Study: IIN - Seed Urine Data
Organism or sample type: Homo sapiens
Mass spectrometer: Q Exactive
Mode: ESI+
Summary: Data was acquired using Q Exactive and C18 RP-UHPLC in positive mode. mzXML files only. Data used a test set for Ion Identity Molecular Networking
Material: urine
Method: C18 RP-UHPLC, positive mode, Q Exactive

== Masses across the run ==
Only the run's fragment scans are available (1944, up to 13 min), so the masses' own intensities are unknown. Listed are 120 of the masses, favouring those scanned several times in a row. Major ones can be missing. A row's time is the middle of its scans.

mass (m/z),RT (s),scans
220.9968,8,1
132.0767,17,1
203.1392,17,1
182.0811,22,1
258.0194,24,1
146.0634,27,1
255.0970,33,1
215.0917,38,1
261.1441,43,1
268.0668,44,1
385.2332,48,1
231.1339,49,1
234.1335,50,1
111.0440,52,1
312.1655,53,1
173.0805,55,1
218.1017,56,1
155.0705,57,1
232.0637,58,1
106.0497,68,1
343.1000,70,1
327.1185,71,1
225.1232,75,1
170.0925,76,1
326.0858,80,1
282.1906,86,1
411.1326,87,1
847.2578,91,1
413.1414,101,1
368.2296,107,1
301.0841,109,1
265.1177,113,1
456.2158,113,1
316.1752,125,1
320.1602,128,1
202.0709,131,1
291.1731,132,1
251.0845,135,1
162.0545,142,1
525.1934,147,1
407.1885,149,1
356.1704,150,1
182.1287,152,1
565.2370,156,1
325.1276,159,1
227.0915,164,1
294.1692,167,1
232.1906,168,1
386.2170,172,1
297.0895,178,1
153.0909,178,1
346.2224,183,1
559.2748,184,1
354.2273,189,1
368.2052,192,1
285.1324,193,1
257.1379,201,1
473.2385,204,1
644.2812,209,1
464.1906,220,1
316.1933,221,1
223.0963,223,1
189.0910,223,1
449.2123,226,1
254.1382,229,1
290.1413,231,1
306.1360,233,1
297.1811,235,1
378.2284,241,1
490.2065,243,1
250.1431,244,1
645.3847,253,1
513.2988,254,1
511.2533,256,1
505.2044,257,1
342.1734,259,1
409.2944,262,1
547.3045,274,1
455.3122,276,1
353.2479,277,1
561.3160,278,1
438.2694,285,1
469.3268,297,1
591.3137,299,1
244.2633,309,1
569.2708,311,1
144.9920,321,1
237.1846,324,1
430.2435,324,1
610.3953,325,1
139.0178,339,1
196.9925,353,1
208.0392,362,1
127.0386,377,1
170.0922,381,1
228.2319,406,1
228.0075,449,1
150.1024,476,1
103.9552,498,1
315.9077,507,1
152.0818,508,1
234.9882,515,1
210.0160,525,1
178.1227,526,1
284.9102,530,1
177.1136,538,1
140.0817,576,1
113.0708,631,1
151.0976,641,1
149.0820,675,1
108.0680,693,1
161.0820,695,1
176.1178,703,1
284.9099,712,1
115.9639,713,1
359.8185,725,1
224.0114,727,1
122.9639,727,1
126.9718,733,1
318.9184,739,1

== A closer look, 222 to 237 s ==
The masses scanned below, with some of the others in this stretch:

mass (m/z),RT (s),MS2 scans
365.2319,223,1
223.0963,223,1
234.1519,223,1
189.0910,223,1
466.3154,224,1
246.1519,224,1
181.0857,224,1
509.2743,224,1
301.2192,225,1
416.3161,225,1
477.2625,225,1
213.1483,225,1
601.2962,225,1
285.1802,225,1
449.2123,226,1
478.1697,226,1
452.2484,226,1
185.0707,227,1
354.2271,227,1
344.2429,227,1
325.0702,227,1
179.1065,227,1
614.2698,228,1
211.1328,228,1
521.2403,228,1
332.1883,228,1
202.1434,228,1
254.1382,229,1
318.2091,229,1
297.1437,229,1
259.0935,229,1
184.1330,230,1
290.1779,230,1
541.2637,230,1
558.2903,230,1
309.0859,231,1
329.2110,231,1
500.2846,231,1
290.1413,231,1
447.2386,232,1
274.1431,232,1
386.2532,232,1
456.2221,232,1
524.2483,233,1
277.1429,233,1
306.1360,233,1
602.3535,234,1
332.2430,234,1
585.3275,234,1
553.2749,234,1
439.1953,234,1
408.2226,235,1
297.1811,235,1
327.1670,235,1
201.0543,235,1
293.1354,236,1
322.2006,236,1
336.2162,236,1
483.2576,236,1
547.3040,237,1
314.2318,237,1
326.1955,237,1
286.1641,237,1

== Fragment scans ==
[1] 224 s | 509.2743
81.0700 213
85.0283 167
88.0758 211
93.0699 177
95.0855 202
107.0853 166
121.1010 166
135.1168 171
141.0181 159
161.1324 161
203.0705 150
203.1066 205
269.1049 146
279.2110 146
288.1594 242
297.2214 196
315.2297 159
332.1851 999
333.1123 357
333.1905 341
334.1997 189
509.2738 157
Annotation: Ion formula probably C27H41O9+.
Peaks: 81.0700 = C6H9+; 85.0283 = C4H5O2+; 93.0699 = C7H9+; 95.0855 = C7H11+; 107.0853 = C8H11+; 121.1010 = C9H13+; 135.1168 = C10H15+; 141.0181 = C6H5O4+; 161.1324 = C12H17+; 203.0705 = C12H11O3+; 203.1066 = C13H15O2+; 279.2110 = C21H27+; 297.2214 = C21H29O+; 509.2738 = C27H41O9+ (precursor)

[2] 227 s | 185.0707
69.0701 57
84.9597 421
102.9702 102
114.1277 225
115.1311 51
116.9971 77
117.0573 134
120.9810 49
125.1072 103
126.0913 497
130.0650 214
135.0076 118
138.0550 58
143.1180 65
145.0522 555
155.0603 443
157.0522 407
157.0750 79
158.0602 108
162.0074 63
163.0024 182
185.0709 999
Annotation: C11H9N2O+; most likely C11H8N2O as [M+H]+. No structure assigned.

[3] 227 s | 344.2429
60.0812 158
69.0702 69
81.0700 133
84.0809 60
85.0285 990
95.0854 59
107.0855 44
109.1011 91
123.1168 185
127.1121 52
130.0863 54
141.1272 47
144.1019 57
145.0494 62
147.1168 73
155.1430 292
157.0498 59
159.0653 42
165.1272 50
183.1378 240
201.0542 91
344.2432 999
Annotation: Level 3: CAR 11:1;O | C18H33NO5 | [M+H]+.
Peaks: 60.0812 = C3H10N+; 69.0702 = C5H9+; 81.0700 = C6H9+; 84.0809 = C5H10N+; 85.0285 = C4H5O2+; 95.0854 = C7H11+; 107.0855 = C8H11+; 109.1011 = C8H13+; 123.1168 = C9H15+; 127.1121 = C8H15O+; 130.0863 = C6H12NO2+; 141.1272 = C9H17O+; 144.1019 = C7H14NO2+; 145.0494 = C6H9O4+ loss of C12H25NO; 147.1168 = C11H15+; 155.1430 = C10H19O+ loss of C8H15NO4; 157.0498 = C7H9O4+ loss of C11H25NO; 159.0653 = C7H11O4+ loss of C11H23NO; 165.1272 = C11H17O+ loss of C7H17NO4; 183.1378 = C11H19O2+ loss of C7H15NO3; 344.2432 = C18H34NO5+ (precursor)

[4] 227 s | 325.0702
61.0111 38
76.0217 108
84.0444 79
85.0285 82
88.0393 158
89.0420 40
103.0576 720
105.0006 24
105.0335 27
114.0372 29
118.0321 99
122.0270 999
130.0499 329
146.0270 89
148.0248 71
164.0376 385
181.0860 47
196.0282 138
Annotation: Tentatively CSCCCCNC(=S)SCC(NC(C)=O)C(=O)O (C11H20N2O3S3, [M+H]+). Likely class: Carboxylic acids and derivatives.
Peaks: 76.0217 = C2H6NS+; 84.0444 = C4H6NO+; 85.0285 = C4H5O2+; 88.0393 = C3H6NO2+; 103.0576 = C5H11S+; 118.0321 = C4H8NOS+; 122.0270 = C3H8NO2S+; 130.0499 = C5H8NO3+ loss of C6H13NS3; 146.0270 = C5H8NO2S+ loss of C6H13NOS2; 148.0248 = C5H10NS2+ loss of C6H11NO3S; 164.0376 = C5H10NO3S+ loss of C6H11NS2; 196.0282 = C6H14NS3+ loss of C5H7NO3
Candidates for C11H20N2O3S3 [M+H]+, with the chance of each: CSCCCCNC(=S)SCC(NC(C)=O)C(=O)O: 0.64; none of these: 0.36

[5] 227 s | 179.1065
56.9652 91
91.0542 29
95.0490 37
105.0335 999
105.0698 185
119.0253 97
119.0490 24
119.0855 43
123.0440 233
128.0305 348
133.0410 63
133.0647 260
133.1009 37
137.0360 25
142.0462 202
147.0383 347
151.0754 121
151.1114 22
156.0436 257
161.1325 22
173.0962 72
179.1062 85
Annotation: C11H15O2+; most likely C11H14O2 as [M+H]+. No structure assigned.
Peaks: 105.0335 = C7H5O+ loss of C4H10O; 105.0698 = C8H9+ loss of C3H6O2; 119.0855 = C9H11+ loss of C2H4O2; 123.0440 = C7H7O2+ loss of C4H8; 133.0647 = C9H9O+ loss of C2H6O; 151.0754 = C9H11O2+ loss of C2H4; 179.1062 = C11H15O2+ (precursor)
Candidates for C11H14O2 [M+H]+, with the chance of each: Methyl eugenol, C=CCc1ccc(OC)c(OC)c1: 0.25; Butyl benzoate, CCCCOC(=O)c1ccccc1: 0.21; 4-tert-Butylbenzoic acid, CC(C)(C)c1ccc(C(=O)O)cc1: 0.15; none of these: 0.39

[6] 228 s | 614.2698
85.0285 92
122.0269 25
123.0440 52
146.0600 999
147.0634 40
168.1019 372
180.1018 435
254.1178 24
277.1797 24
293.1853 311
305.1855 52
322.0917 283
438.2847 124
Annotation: Fragments with one fitting formula: 123.0440 C7H7O2+, 85.0285 C4H5O2+. No formula scored well. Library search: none.

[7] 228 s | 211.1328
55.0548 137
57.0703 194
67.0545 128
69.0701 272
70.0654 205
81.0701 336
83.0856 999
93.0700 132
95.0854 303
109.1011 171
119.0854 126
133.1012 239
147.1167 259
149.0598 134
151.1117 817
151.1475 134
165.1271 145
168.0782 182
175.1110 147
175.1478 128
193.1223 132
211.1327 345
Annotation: Precursor loses 2 H2O to 175.1110, CH2O2 to 165.1271, C2H4O2 to 151.1117, CH2O2 + H2O to 147.1167. Fragments with one fitting formula: 151.1475 C11H19+, 151.1117 C10H15O+, 147.1167 C11H15+, 133.1012 C10H13+, 119.0854 C9H11+, 109.1011 C8H13+, 95.0854 C7H11+, 93.0700 C7H9+, 83.0856 C6H11+, 81.0701 C6H9+, 69.0701 C5H9+, 67.0545 C5H7+, 57.0703 C4H9+, 55.0548 C4H7+. No formula scored well. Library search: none.

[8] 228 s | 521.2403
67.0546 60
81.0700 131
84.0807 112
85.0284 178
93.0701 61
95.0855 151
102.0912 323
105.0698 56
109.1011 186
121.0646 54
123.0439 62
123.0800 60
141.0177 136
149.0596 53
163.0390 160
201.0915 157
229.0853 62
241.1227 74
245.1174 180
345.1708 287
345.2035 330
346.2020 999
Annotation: Fragments with one fitting formula: 109.1011 C8H13+, 105.0698 C8H9+, 102.0912 C5H12NO+, 95.0855 C7H11+, 93.0701 C7H9+, 85.0284 C4H5O2+, 84.0807 C5H10N+, 81.0700 C6H9+, 67.0546 C5H7+. No formula scored well. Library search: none.

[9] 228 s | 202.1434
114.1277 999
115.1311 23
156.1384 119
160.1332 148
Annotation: Likely N-Acetylaminooctanoic acid, CCCCCCC(NC(C)=O)C(=O)O (C10H19NO3, [M+H]+). Likely class: Carboxylic acids and derivatives.
Peaks: 114.1277 = C7H16N+ loss of C3H4O3; 156.1384 = C9H18NO+ loss of CH2O2; 160.1332 = C8H18NO2+ loss of C2H2O
Candidates for C10H19NO3 [M+H]+, with the chance of each: N-Acetylaminooctanoic acid, CCCCCCC(NC(C)=O)C(=O)O: 0.73; none of these: 0.27

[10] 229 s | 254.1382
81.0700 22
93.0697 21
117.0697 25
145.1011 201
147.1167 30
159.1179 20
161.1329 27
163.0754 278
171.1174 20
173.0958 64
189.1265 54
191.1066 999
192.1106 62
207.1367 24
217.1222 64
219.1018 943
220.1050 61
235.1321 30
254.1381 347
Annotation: [M+NH4]+ of C13H16O4: Ibuprofen carboxy acid, CC(Cc1ccc(C(C)C(=O)O)cc1)C(=O)O. Likely class: Phenylpropanoic acids.
Peaks: 145.1011 = C11H13+ loss of C2H7NO4; 163.0754 = C10H11O2+ loss of C3H9NO2; 173.0958 = C12H13O+; 191.1066 = C12H15O2+ loss of CH5NO2; 219.1018 = C13H15O3+ loss of H2O + NH3; 254.1381 = C13H20NO4+ (precursor)
Candidates for C13H16O4 [M+NH4]+, with the chance of each: Ibuprofen carboxy acid, CC(Cc1ccc(C(C)C(=O)O)cc1)C(=O)O: 0.91; none of these: 0.09

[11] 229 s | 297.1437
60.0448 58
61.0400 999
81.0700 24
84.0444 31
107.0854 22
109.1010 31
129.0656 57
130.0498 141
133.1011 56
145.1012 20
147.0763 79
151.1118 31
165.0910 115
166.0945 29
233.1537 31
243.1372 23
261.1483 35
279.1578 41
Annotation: Fragments with one fitting formula: 147.0763 C5H11N2O3+, 133.1011 C10H13+, 130.0498 C5H8NO3+, 129.0656 C5H9N2O2+, 60.0448 C2H6NO+. Formula candidates: C14H21N2O5+, score 0.44. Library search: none.

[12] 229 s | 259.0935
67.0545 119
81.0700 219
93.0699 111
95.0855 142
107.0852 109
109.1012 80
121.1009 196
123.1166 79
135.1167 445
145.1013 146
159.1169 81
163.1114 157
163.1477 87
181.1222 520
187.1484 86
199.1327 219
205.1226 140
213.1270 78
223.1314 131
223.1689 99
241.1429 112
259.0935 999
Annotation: Comes out with scan 10, and together they fit one molecule, C13H16O4, as [M+NH4]+ there and [M+Na]+ here. That would make the ion C13H16NaO4+.
Peaks: 67.0545 = C5H7+ loss of C8H9NaO4; 81.0700 = C6H9+ loss of C7H7NaO4; 93.0699 = C7H9+ loss of C6H7NaO4; 95.0855 = C7H11+ loss of C6H5NaO4; 107.0852 = C8H11+ loss of C5H5NaO4; 109.1012 = C8H13+ loss of C5H3NaO4; 121.1009 = C9H13+ loss of C4H3NaO4; 123.1166 = C9H15+ loss of C4HNaO4; 135.1167 = C10H15+ loss of C3HNaO4; 145.1013 = C11H13+ loss of C2H3NaO4; 163.1114 = C11H15O+ loss of C2HNaO3; 259.0935 = C13H16NaO4+ (precursor)

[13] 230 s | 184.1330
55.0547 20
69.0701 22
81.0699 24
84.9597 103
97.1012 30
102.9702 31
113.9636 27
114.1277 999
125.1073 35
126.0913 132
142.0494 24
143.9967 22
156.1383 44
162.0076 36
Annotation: Ion formula C10H18NO2+; adduct and structure open.
Peaks: 114.1277 = C7H16N+ loss of C3H2O2; 126.0913 = C7H12NO+ loss of C3H6O; 156.1383 = C9H18NO+ loss of CO
Candidates for C10H19NO3 [M+H-H2O]+, with the chance of each: N-Acetylaminooctanoic acid, CCCCCCC(NC(C)=O)C(=O)O: 0.29; none of these: 0.71

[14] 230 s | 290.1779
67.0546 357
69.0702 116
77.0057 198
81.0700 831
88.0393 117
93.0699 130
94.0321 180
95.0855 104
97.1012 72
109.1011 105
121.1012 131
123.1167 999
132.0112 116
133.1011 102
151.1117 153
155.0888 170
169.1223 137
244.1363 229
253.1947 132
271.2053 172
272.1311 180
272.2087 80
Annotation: Ion formula probably C14H28NO3S+. A better scan would help confirm this.
Peaks: 67.0546 = C5H7+; 69.0702 = C5H9+; 77.0057 = C2H5OS+; 81.0700 = C6H9+; 88.0393 = C3H6NO2+; 93.0699 = C7H9+; 94.0321 = C2H8NOS+ loss of C12H20O2; 95.0855 = C7H11+ loss of C7H17NO3S; 97.1012 = C7H13+ loss of C7H15NO3S; 109.1011 = C8H13+ loss of C6H15NO3S; 121.1012 = C9H13+; 123.1167 = C9H15+ loss of C5H13NO3S; 132.0112 = C4H6NO2S+ loss of C10H22O; 133.1011 = C10H13+; 151.1117 = C10H15O+; 155.0888 = C9H15S+ loss of C5H13NO3; 169.1223 = C10H17O2+ loss of C4H11NOS; 244.1363 = C12H22NO2S+ loss of C2H6O

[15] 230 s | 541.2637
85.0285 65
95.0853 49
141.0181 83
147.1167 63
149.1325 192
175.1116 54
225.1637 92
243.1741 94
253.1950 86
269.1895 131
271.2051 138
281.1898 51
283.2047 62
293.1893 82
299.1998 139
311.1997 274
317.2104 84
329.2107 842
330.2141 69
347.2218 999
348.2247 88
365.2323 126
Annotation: Tentatively CC12CCC(OC3OC(C(=O)O)C(O)C(O)C3O)CC1CCC1C2C(=O)CC2(C)C1CCC2(O)C(=O)CO or a related isomer (C27H40O11, [M+H]+). Likely class: Steroids and steroid derivatives.
Peaks: 85.0285 = C4H5O2+; 95.0853 = C7H11+; 141.0181 = C6H5O4+; 147.1167 = C11H15+; 149.1325 = C11H17+; 175.1116 = C12H15O+; 225.1637 = C17H21+; 243.1741 = C17H23O+; 253.1950 = C19H25+; 269.1895 = C19H25O+; 271.2051 = C19H27O+; 281.1898 = C20H25O+; 283.2047 = C20H27O+; 293.1893 = C21H25O+; 299.1998 = C20H27O2+; 311.1997 = C21H27O2+; 317.2104 = C20H29O3+; 329.2107 = C21H29O3+; 347.2218 = C21H31O4+ loss of C6H10O7; 365.2323 = C21H33O5+ loss of C6H8O6
Candidates for C27H40O11 [M+H]+, with the chance of each: CC12CCC(OC3OC(C(=O)O)C(O)C(O)C3O)CC1CCC1C2C(=O)CC2(C)C1CCC2(O)C(=O)CO: 0.33; CC12CCC(O)CC1CCC1C2C(=O)CC2(C)C1CCC2(O)C(=O)COC1OC(C(=O)O)C(O)C(O)C1O: 0.23; none of these: 0.44

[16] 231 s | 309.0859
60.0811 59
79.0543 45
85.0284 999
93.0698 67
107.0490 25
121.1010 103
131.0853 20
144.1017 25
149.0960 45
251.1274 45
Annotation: Formula candidates: C17H13N2O4+, score 0.69. The first would be C17H12N2O4 as [M+H]+. Assuming C17H13N2O4+: fragment formulas: 85.0284 C4H5O2+, 79.0543 C6H7+. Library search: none.

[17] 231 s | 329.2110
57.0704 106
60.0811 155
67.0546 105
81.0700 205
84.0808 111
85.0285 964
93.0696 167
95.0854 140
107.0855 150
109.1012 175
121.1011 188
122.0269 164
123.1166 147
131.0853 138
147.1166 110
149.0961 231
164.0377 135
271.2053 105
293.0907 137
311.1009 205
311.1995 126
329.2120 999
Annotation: Precursor loses H2O to 311.1995. Fragments with one fitting formula: 149.0961 C10H13O+, 147.1166 C11H15+, 131.0853 C10H11+, 123.1166 C9H15+, 121.1011 C9H13+, 109.1012 C8H13+, 107.0855 C8H11+, 95.0854 C7H11+, 93.0696 C7H9+, 85.0285 C4H5O2+, 84.0808 C5H10N+, 81.0700 C6H9+, 67.0546 C5H7+, 60.0811 C3H10N+, 57.0704 C4H9+. Possible markers: 85.0285 (the acylcarnitine marker). No formula scored well. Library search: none.

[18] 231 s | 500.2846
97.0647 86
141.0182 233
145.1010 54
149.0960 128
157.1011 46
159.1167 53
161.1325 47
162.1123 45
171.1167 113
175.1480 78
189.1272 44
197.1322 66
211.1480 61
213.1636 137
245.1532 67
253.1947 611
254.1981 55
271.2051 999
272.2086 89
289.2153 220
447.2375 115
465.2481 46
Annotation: Tentatively 11-beta-hydroxyandrosterone-3-glucuronide, CC12CC(O)C3C(CCC4CC(OC5OC(C(=O)O)C(O)C(O)C5O)CCC43C)C1CCC2=O or a related isomer (C25H38O9, [M+NH4]+). Likely class: Steroids and steroid derivatives.
Peaks: 97.0647 = C6H9O+; 141.0182 = C6H5O4+; 145.1010 = C11H13+; 149.0960 = C10H13O+; 157.1011 = C12H13+; 159.1167 = C12H15+; 161.1325 = C12H17+; 162.1123 = C7H16NO3+; 171.1167 = C13H15+; 175.1480 = C13H19+; 189.1272 = C13H17O+; 197.1322 = C15H17+; 211.1480 = C16H19+; 213.1636 = C16H21+; 245.1532 = C16H21O2+; 253.1947 = C19H25+; 271.2051 = C19H27O+; 289.2153 = C19H29O2+; 447.2375 = C25H35O7+ loss of 2 H2O + NH3; 465.2481 = C25H37O8+ loss of H2O + NH3
Candidates for C25H38O9 [M+NH4]+, with the chance of each: 11-beta-hydroxyandrosterone-3-glucuronide, CC12CC(O)C3C(CCC4CC(OC5OC(C(=O)O)C(O)C(O)C5O)CCC43C)C1CCC2=O: 0.41; CC12CCC3C(CCC4CC(OC5OC(C(=O)O)C(O)C(O)C5O)CC(O)C43C)C1CCC2=O: 0.07; none of these: 0.52

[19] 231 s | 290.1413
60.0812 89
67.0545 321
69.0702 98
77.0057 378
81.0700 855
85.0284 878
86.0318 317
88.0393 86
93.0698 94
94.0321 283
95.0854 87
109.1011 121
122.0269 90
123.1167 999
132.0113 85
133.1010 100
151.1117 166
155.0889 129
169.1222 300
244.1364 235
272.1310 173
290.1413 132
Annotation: Ion formula probably C13H24NO4S+.
Peaks: 60.0812 = C3H10N+; 67.0545 = C5H7+; 69.0702 = C5H9+; 77.0057 = C2H5OS+; 81.0700 = C6H9+; 85.0284 = C4H5O2+; 88.0393 = C3H6NO2+; 93.0698 = C7H9+ loss of C6H15NO4S; 94.0321 = C2H8NOS+ loss of C11H16O3; 95.0854 = C7H11+ loss of C6H13NO4S; 109.1011 = C8H13+ loss of C5H11NO4S; 122.0269 = C3H8NO2S+ loss of C10H16O2; 123.1167 = C9H15+ loss of C4H9NO4S; 132.0113 = C4H6NO2S+ loss of C9H18O2; 133.1010 = C10H13+; 151.1117 = C10H15O+ loss of C3H9NO3S; 155.0889 = C9H15S+ loss of C4H9NO4; 169.1222 = C10H17O2+ loss of C3H7NO2S; 244.1364 = C12H22NO2S+ loss of CH2O2; 272.1310 = C13H22NO3S+ loss of H2O; 290.1413 = C13H24NO4S+ (precursor)

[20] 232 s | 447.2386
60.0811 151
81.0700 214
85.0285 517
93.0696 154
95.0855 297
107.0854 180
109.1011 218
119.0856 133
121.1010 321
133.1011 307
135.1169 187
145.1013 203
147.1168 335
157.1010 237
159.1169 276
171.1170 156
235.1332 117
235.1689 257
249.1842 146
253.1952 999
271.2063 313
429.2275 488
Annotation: Elutes with scan 18, and the two masses fit one molecule, C25H38O9, as [M+NH4]+ there and [M+H-2H2O]+ here. The ion is then C25H35O7+.
Peaks: 81.0700 = C6H9+; 85.0285 = C4H5O2+; 93.0696 = C7H9+; 95.0855 = C7H11+; 107.0854 = C8H11+; 109.1011 = C8H13+; 119.0856 = C9H11+; 121.1010 = C9H13+; 133.1011 = C10H13+; 135.1169 = C10H15+; 145.1013 = C11H13+; 147.1168 = C11H15+; 157.1010 = C12H13+; 159.1169 = C12H15+; 171.1170 = C13H15+; 235.1332 = C14H19O3+; 235.1689 = C15H23O2+; 249.1842 = C16H25O2+ loss of C9H10O5; 253.1952 = C19H25+ loss of C6H10O7; 271.2063 = C19H27O+ loss of C6H8O6; 429.2275 = C25H33O6+ loss of H2O

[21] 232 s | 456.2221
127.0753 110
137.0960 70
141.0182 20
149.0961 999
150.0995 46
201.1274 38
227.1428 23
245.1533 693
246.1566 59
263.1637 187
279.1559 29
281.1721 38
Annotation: C22H34NO9+; most likely C22H30O9 as [M+NH4]+. No structure assigned. Likely class: Organooxygen compounds.
Peaks: 127.0753 = C7H11O2+; 137.0960 = C9H13O+; 149.0961 = C10H13O+; 245.1533 = C16H21O2+; 263.1637 = C16H23O3+ loss of C6H11NO6

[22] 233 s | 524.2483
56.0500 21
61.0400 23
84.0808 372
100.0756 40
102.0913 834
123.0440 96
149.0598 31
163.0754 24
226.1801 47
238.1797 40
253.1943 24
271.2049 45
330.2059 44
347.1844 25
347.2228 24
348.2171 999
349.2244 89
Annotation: C26H38NO10+; most likely C26H37NO10 as [M+H]+. No structure assigned.
Peaks: 84.0808 = C5H10N+; 100.0756 = C5H10NO+; 102.0913 = C5H12NO+; 123.0440 = C7H7O2+; 226.1801 = C13H24NO2+; 271.2049 = C19H27O+; 330.2059 = C20H28NO3+ loss of C6H10O7; 348.2171 = C20H30NO4+ loss of C6H8O6

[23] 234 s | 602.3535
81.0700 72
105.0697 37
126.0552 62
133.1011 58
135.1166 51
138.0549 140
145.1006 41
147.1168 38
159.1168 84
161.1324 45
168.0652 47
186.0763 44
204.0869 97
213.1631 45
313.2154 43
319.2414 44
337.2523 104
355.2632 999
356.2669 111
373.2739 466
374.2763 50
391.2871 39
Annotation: Ion formula C30H52NO11+; adduct and structure open. Much of the strong signal is not assigned to this ion.

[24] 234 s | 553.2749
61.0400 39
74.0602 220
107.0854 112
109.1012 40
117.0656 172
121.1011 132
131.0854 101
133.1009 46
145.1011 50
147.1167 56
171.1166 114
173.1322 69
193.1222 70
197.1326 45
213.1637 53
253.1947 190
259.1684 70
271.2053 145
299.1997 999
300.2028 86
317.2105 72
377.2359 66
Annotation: Fragments with one fitting formula: 173.1322 C13H17+, 171.1166 C13H15+, 147.1167 C11H15+, 131.0854 C10H11+, 121.1011 C9H13+, 117.0656 C4H9N2O2+, 107.0854 C8H11+, 74.0602 C3H8NO+. Formula candidates: C27H41N2O10+, score 0.28. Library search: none.

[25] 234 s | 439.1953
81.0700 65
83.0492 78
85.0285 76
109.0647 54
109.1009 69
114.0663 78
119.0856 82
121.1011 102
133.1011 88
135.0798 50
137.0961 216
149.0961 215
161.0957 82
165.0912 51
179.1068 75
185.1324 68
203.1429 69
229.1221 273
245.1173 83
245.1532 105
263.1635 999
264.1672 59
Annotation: Appears at about the same time as scan 21, and together they fit one molecule, C22H30O9, as [M+NH4]+ there and [M+H]+ here. Without that clue: Ion formula probably C20H32NaO9+. A better scan would help confirm this.
Peaks: 81.0700 = C6H9+; 83.0492 = C5H7O+; 85.0285 = C4H5O2+; 109.0647 = C7H9O+; 109.1009 = C8H13+; 119.0856 = C9H11+; 121.1011 = C9H13+; 133.1011 = C10H13+; 135.0798 = C9H11O+; 137.0961 = C9H13O+; 149.0961 = C10H13O+; 161.0957 = C11H13O+; 165.0912 = C10H13O2+; 179.1068 = C11H15O2+; 185.1324 = C14H17+; 203.1429 = C14H19O+; 229.1221 = C15H17O2+; 245.1532 = C16H21O2+; 263.1635 = C16H23O3+ loss of C4H9NaO6

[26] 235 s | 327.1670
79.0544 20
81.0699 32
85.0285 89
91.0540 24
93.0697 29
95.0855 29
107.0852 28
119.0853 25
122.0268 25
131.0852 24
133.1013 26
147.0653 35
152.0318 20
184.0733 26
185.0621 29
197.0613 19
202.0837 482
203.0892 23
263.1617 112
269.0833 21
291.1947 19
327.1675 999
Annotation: Fragments with one fitting formula: 133.1013 C10H13+, 119.0853 C9H11+, 107.0852 C8H11+, 95.0855 C7H11+, 93.0697 C7H9+, 91.0540 C7H7+, 85.0285 C4H5O2+, 81.0699 C6H9+. No formula scored well. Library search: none.

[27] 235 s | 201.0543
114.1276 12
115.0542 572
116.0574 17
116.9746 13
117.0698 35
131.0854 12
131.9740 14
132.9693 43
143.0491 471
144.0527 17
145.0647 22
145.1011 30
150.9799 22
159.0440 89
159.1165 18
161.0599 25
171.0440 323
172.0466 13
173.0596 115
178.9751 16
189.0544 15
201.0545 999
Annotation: Ion formula C12H9O3+; adduct and structure open.
Peaks: 115.0542 = C9H7+ loss of C3H2O3; 117.0698 = C9H9+ loss of C3O3; 143.0491 = C10H7O+ loss of C2H2O2; 159.0440 = C10H7O2+ loss of C2H2O; 171.0440 = C11H7O2+ loss of CH2O; 173.0596 = C11H9O2+ loss of CO; 201.0545 = C12H9O3+ (precursor)

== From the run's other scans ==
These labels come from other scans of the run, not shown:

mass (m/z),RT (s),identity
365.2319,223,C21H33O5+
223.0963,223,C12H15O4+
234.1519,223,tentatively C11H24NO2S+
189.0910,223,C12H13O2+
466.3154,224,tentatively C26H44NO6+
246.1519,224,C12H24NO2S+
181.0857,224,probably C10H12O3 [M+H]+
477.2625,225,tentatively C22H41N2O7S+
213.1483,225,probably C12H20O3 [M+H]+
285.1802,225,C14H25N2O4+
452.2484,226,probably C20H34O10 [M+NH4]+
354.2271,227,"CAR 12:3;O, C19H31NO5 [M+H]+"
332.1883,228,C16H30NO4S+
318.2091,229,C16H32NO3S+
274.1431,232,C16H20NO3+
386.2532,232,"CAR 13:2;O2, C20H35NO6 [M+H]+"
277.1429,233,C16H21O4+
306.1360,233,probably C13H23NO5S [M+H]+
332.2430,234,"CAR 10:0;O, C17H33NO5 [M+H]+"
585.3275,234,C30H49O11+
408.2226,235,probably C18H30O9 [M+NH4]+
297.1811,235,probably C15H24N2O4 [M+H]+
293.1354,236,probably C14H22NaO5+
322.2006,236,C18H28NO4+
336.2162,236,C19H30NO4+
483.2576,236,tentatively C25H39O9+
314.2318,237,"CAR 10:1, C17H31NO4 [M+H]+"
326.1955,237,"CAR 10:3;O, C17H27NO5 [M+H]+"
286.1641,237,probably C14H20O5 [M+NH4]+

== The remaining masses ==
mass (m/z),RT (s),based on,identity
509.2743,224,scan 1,tentatively C27H41O9+
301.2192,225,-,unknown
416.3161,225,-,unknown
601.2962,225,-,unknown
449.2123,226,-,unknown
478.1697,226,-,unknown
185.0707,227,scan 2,probably C11H8N2O [M+H]+
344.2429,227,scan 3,"CAR 11:1;O, C18H33NO5 [M+H]+"
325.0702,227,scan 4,"tentatively CSCCCCNC(=S)SCC(NC(C)=O)C(=O)O, C11H20N2O3S3 [M+H]+"
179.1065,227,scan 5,probably C11H14O2 [M+H]+
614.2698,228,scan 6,unknown
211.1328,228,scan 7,unknown
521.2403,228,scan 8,unknown
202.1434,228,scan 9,"likely N-Acetylaminooctanoic acid, C10H19NO3 [M+H]+"
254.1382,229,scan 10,"Ibuprofen carboxy acid, C13H16O4 [M+NH4]+"
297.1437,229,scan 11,unknown
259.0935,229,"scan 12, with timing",probably [M+Na]+ of the molecule that gives 254.1382 (Ibuprofen carboxy acid)
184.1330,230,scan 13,C10H18NO2+
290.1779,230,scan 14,tentatively C14H28NO3S+
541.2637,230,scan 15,"tentatively CC12CCC(OC3OC(C(=O)O)C(O)C(O)C3O)CC1CCC1C2C(=O)CC2(C)C1CCC2(O)C(=O)CO or an isomer, C27H40O11 [M+H]+"
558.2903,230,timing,probably [M+NH4]+ of the molecule that gives 541.2637 (C27H40O11)
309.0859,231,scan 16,unknown
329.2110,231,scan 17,unknown
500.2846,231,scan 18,"tentatively 11-beta-hydroxyandrosterone-3-glucuronide or an isomer, C25H38O9 [M+NH4]+"
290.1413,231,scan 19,tentatively C13H24NO4S+
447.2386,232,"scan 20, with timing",probably [M+H-2H2O]+ of the molecule that gives 500.2846 (tentatively 11-beta-hydroxyandrosterone-3-glucuronide or an isomer)
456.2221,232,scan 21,probably C22H30O9 [M+NH4]+
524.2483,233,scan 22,probably C26H37NO10 [M+H]+
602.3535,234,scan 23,probably C30H52NO11+ (the spectrum may be mixed)
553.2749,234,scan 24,unknown
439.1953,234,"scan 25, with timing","tentatively C20H32NaO9+, though it may just be [M+H]+ of the molecule that gives 456.2221 (C22H30O9)"
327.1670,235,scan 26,unknown
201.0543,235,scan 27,C12H9O3+
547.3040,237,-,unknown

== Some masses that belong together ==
- At 229 s, 2 masses probably come from one molecule, Ibuprofen carboxy acid (C13H16O4): 254.1382 [M+NH4]+ and 259.0935 [M+Na]+.
- At 230 s, 2 masses probably come from one molecule, tentatively CC12CCC(OC3OC(C(=O)O)C(O)C(O)C3O)CC1CCC1C2C(=O)CC2(C)C1CCC2(O)C(=O)CO or an isomer (C27H40O11): 541.2637 [M+H]+ and 558.2903 [M+NH4]+.
- At 231 s, 2 masses probably come from one molecule, tentatively 11-beta-hydroxyandrosterone-3-glucuronide or an isomer (C25H38O9): 500.2846 [M+NH4]+ and 447.2386 [M+H-2H2O]+.